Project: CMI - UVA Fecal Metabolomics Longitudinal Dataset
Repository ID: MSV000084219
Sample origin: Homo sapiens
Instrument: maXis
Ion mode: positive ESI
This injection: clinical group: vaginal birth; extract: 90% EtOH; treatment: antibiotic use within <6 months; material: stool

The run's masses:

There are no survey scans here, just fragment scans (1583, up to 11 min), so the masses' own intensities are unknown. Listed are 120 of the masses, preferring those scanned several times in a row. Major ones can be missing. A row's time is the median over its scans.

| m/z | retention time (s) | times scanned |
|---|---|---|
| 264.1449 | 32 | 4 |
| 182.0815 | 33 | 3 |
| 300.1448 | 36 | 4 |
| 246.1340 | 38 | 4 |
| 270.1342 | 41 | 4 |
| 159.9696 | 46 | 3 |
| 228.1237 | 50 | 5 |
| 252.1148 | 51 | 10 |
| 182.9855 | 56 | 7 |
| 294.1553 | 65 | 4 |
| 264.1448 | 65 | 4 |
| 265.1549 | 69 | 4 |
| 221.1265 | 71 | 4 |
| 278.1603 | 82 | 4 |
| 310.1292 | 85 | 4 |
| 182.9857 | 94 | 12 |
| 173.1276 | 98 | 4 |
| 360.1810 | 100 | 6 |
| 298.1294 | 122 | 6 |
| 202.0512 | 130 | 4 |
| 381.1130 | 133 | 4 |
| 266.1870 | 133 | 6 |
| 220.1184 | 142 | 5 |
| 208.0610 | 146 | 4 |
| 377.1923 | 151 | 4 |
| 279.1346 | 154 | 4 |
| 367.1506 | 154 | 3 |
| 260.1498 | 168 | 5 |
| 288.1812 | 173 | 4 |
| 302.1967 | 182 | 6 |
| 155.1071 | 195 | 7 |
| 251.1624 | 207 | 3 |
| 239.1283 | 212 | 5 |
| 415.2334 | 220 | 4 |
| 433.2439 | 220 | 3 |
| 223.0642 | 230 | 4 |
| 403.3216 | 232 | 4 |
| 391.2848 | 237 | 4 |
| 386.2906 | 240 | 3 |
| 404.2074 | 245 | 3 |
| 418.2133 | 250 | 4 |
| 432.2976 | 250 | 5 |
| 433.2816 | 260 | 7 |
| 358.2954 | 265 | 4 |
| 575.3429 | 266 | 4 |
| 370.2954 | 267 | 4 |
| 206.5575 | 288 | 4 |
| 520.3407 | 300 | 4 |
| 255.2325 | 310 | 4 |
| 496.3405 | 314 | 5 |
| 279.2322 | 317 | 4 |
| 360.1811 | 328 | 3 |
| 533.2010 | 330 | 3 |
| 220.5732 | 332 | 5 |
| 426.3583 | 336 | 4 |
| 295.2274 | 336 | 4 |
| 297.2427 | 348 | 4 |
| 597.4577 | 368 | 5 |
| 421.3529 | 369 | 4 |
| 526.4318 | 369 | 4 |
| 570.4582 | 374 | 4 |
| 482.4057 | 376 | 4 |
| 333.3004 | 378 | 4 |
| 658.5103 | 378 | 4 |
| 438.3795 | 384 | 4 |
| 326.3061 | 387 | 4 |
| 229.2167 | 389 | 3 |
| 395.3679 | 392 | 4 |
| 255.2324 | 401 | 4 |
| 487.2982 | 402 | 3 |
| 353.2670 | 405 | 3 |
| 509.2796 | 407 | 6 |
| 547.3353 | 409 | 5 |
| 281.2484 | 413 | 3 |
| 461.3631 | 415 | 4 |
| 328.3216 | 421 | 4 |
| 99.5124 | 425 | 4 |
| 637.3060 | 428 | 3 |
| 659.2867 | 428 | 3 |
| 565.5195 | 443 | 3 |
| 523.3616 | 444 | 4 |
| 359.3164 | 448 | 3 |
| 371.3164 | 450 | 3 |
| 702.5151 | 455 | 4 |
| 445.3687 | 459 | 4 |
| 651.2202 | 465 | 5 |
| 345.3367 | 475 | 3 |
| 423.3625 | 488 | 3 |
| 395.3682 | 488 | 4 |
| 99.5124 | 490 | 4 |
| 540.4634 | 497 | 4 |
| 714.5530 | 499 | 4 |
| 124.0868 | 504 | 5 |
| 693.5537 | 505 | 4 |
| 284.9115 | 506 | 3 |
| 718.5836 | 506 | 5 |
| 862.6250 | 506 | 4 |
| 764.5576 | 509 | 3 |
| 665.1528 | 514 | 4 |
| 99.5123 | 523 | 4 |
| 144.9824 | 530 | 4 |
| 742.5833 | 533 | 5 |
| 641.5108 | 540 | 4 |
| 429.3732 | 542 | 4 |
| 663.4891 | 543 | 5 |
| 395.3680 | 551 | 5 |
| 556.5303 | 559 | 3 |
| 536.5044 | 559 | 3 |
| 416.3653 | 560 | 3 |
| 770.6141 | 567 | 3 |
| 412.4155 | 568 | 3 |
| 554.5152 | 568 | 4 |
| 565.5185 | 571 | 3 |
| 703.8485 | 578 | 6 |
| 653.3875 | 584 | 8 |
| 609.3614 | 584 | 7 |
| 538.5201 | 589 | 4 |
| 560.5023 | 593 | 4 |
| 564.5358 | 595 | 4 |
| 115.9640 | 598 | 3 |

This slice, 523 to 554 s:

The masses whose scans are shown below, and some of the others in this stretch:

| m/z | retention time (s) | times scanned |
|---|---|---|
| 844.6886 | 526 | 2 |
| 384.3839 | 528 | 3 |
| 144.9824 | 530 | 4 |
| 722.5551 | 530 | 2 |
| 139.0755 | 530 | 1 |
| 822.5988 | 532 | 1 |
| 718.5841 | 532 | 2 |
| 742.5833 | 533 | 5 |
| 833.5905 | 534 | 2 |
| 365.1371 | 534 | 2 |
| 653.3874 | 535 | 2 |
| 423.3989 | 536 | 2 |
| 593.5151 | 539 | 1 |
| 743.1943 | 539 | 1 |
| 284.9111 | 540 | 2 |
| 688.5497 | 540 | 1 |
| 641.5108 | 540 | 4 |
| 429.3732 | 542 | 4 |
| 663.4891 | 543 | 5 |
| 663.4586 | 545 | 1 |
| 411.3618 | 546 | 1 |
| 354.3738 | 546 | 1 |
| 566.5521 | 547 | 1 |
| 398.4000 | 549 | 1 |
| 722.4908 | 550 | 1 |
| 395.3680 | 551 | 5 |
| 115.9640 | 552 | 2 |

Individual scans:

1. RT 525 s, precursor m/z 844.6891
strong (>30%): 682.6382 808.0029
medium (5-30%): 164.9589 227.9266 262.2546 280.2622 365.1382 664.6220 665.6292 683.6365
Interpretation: Losses from the precursor: C6H10O5 to 682.6382. Composition C48H94NO10+; not identified further.

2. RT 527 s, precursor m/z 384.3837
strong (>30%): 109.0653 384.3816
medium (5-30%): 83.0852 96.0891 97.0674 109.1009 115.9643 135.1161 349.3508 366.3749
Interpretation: Fragments with one fitting formula: 109.1009 C8H13+, 109.0653 C7H9O+, 83.0852 C6H11+.

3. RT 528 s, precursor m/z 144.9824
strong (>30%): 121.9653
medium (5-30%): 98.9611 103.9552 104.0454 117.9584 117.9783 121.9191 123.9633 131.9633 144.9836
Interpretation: Reads as inorganic or metal-containing ion. Estimated probability 0.80.

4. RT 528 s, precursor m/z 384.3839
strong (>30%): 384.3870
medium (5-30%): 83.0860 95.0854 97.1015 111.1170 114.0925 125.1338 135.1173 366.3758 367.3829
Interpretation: Fragments with one fitting formula: 135.1173 C10H15+, 111.1170 C8H15+, 97.1015 C7H13+, 95.0854 C7H11+, 83.0860 C6H11+.

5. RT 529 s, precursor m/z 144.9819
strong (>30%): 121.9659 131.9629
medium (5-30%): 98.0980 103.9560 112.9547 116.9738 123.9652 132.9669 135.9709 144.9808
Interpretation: Reads as inorganic or metal-containing ion. Estimated probability 0.80.

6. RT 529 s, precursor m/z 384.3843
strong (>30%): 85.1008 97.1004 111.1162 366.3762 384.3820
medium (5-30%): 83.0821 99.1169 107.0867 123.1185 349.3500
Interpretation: Composition C24H50NO2+; not identified further.

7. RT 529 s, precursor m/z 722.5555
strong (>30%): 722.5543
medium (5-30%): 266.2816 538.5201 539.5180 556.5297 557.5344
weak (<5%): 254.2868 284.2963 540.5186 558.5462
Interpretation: Composition C40H77NNaO8+; not identified further. Another ion of the same compound would help confirm this.

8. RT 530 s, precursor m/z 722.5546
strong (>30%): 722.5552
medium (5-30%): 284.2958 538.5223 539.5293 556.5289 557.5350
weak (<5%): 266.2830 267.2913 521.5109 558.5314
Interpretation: Composition C40H77NNaO8+; not identified further. Estimated probability 0.98. Class: Sphingolipids. Another ion of the same compound would help confirm this.

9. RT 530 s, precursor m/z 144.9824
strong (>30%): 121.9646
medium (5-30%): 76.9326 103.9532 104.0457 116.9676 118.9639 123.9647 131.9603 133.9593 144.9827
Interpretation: Reads as inorganic or metal-containing ion. Estimated probability 0.80.

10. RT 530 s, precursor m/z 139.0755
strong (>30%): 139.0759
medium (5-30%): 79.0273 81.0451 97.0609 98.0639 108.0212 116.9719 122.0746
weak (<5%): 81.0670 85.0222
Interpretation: Likely formula C8H10O2 ([M+H]+, ion C8H11O2+).

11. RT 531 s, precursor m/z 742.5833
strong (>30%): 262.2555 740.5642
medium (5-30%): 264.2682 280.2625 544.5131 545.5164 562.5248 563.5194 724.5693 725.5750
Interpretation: Composition C42H80NO9+; not identified further.

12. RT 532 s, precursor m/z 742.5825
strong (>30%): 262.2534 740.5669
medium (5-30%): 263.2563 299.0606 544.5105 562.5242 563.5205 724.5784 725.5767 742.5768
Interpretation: Composition C42H80NO9+; not identified further. This scan alone may not settle the call.

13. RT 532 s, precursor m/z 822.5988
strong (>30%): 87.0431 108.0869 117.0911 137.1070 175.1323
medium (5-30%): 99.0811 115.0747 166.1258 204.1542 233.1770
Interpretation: Fragments with one fitting formula: 137.1070 C8H13N2+, 117.0911 C6H13O2+, 99.0811 C6H11O+.

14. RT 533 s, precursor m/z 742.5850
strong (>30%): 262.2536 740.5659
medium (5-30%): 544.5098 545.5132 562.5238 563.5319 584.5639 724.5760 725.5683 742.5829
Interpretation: Losses from the precursor: H2O to 724.5760. Composition C42H80NO9+; not identified further.

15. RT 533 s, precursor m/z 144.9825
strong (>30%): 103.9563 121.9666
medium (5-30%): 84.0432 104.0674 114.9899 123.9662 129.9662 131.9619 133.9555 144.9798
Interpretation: Reads as inorganic or metal-containing ion. Estimated probability 0.80.

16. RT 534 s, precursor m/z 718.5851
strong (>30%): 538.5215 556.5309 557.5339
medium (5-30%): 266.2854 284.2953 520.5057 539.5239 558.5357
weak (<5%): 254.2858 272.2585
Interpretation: Losses from the precursor: C6H10O5 to 556.5309, C6H12O6 to 538.5215. Tentatively the lipid HexCer 34:0;O3 (C40H79NO9, [M+H]+). Estimated probability 0.57.

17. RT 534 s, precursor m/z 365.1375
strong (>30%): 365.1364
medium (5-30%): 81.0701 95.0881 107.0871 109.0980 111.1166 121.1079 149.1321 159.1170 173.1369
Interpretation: Fragments with one fitting formula: 159.1170 C12H15+, 149.1321 C11H17+, 111.1166 C8H15+, 81.0701 C6H9+.

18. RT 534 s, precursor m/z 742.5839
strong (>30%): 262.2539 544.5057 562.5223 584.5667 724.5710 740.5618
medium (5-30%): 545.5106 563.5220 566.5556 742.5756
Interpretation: Losses from the precursor: H2O to 724.5710. Composition C42H80NO9+; not identified further. This scan alone may not settle the call.

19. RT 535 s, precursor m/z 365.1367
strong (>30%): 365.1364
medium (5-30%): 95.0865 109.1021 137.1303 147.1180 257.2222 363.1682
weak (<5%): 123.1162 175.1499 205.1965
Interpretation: Tentative composition C20H22NaO5+.

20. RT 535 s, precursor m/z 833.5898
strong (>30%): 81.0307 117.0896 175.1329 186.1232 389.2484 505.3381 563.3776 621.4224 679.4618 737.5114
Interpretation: Unknown.

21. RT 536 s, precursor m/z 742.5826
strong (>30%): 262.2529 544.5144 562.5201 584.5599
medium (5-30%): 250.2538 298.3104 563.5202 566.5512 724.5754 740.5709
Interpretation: Losses from the precursor: C6H8O6 to 566.5512, C6H12O6 to 562.5201. Likely formula C42H79NO9 ([M+H]+, ion C42H80NO9+). Estimated probability 0.95.

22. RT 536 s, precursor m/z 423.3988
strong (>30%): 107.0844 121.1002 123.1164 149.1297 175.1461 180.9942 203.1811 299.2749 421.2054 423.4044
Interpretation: Fragments with one fitting formula: 123.1164 C9H15+.

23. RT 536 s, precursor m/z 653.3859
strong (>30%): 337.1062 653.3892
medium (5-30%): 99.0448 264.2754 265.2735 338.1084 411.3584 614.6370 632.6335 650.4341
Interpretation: Fragments with one fitting formula: 99.0448 C5H7O2+.

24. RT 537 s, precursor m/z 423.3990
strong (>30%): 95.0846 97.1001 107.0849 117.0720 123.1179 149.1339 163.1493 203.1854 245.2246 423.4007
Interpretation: Tentative composition C31H51+. This scan alone may not settle the call. Much of the strong signal is not assigned to this ion.

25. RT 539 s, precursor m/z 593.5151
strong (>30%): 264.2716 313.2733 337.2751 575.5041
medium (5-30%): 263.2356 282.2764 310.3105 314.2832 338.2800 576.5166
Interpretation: Losses from the precursor: H2O to 575.5041. Likely formula C37H68O5 ([M+H]+, ion C37H69O5+). Estimated probability 0.86.

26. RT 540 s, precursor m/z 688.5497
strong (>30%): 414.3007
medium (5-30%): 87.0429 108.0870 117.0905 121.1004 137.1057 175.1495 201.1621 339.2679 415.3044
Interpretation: Unknown.

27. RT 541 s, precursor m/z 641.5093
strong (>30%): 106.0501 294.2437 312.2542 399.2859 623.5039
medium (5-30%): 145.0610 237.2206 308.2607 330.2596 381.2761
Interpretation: Likely formula C36H68N2O7 ([M+H]+, ion C36H69N2O7+). Estimated probability 0.96. Class: Carboxylic acids and derivatives.
Possible structures for C36H68N2O7 [M+H]+ (probability):
  Topostin D (D640), CCCCCCCCCCCCCC(CC(=O)NCC(=O)NC(CO)C(=O)O)OC(=O)CCCCCCCCCCCC(C)C: 0.14
  CC(C)CCCCCCCCCCCC(=O)OC(CCCCCCCCCCC(C)C)CC(=O)NCC(=O)NC(CO)C(=O)O: 0.14
  NAGlySer 15:0/16:0, CCCCCCCCCCCCCCC(=O)OC(CCCCCCCC)CCCCCCC(=O)NCC(=O)NC(CO)C(=O)O: 0.04
  not listed: 0.68

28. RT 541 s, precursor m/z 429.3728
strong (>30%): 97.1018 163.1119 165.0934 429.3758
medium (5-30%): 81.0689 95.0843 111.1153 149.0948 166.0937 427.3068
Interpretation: Fragments with one fitting formula: 163.1119 C11H15O+, 97.1018 C7H13+.

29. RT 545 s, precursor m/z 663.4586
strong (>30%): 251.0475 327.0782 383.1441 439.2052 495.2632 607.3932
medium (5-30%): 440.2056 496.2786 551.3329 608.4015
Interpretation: [M+H]+ of C42H63O4P, probably Tris(2,4-di-tert-butylphenyl)phosphate, CC(C)(C)c1ccc(OP(=O)(Oc2ccc(C(C)(C)C)cc2C(C)(C)C)Oc2ccc(C(C)(C)C)cc2C(C)(C)C)c(C(C)(C)C)c1. Estimated probability 0.79. Class: Organic phosphoric acids and derivatives.
Possible structures for C42H63O4P [M+H]+ (probability):
  Tris(2,4-di-tert-butylphenyl)phosphate, CC(C)(C)c1ccc(OP(=O)(Oc2ccc(C(C)(C)C)cc2C(C)(C)C)Oc2ccc(C(C)(C)C)cc2C(C)(C)C)c(C(C)(C)C)c1: 0.79
  not listed: 0.21

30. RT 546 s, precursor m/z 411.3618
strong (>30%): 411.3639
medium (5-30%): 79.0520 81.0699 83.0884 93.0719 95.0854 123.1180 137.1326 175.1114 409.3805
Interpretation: Tentative composition C29H47O+. This scan alone may not settle the call.

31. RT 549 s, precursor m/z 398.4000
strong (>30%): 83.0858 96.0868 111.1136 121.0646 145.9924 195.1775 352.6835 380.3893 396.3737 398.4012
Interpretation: Losses from the precursor: H2O to 380.3893. Tentative composition C25H52NO2+. Much of the strong signal is not assigned to this ion.

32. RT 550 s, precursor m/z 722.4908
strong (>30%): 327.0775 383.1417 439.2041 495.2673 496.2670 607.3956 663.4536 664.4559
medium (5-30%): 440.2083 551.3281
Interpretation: Tentative composition C44H69NO5P+. Estimated probability 0.58.

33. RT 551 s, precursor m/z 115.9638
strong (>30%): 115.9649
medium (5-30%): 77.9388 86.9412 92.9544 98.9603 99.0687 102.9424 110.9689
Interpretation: Reads as inorganic or metal-containing ion. Estimated probability 0.65.

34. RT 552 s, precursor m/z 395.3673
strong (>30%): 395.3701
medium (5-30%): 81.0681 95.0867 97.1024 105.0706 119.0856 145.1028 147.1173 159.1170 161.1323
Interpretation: Fragments with one fitting formula: 161.1323 C12H17+, 159.1170 C12H15+, 147.1173 C11H15+, 119.0856 C9H11+, 105.0706 C8H9+.

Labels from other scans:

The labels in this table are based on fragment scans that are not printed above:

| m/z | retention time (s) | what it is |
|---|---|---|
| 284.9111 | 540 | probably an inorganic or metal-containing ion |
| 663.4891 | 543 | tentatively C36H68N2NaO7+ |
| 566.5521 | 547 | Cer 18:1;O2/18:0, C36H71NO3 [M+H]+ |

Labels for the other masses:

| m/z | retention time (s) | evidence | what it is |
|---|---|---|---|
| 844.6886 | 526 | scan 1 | probably C48H94NO10+ |
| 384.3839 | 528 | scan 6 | probably C24H50NO2+ |
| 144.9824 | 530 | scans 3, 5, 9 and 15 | probably an inorganic or metal-containing ion |
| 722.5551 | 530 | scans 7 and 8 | probably C40H77NNaO8+ |
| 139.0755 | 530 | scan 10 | probably C8H10O2 [M+H]+ |
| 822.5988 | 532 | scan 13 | unlabelled |
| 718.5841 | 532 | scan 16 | tentatively HexCer 34:0;O3, C40H79NO9 [M+H]+ |
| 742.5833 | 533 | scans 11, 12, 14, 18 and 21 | probably C42H79NO9 [M+H]+ |
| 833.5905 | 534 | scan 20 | unlabelled |
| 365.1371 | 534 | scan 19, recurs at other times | tentatively C20H22NaO5+ (perhaps background, or a peak's tail) |
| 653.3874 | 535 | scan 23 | unlabelled |
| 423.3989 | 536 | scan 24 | tentatively C31H51+ (the spectrum may be mixed) |
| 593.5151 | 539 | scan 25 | probably C37H68O5 [M+H]+ |
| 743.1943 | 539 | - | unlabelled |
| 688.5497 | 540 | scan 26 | unlabelled |
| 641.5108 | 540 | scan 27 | probably C36H68N2O7 [M+H]+ |
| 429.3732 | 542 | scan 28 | unlabelled |
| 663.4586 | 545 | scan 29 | likely Tris(2,4-di-tert-butylphenyl)phosphate, C42H63O4P [M+H]+, usually a lab contaminant |
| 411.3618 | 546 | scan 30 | tentatively C29H47O+ |
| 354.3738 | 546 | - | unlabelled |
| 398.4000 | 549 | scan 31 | tentatively C25H52NO2+ (the spectrum may be mixed) |
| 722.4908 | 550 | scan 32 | tentatively C44H69NO5P+ |
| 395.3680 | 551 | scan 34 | unlabelled |
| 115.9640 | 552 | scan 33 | probably an inorganic or metal-containing ion |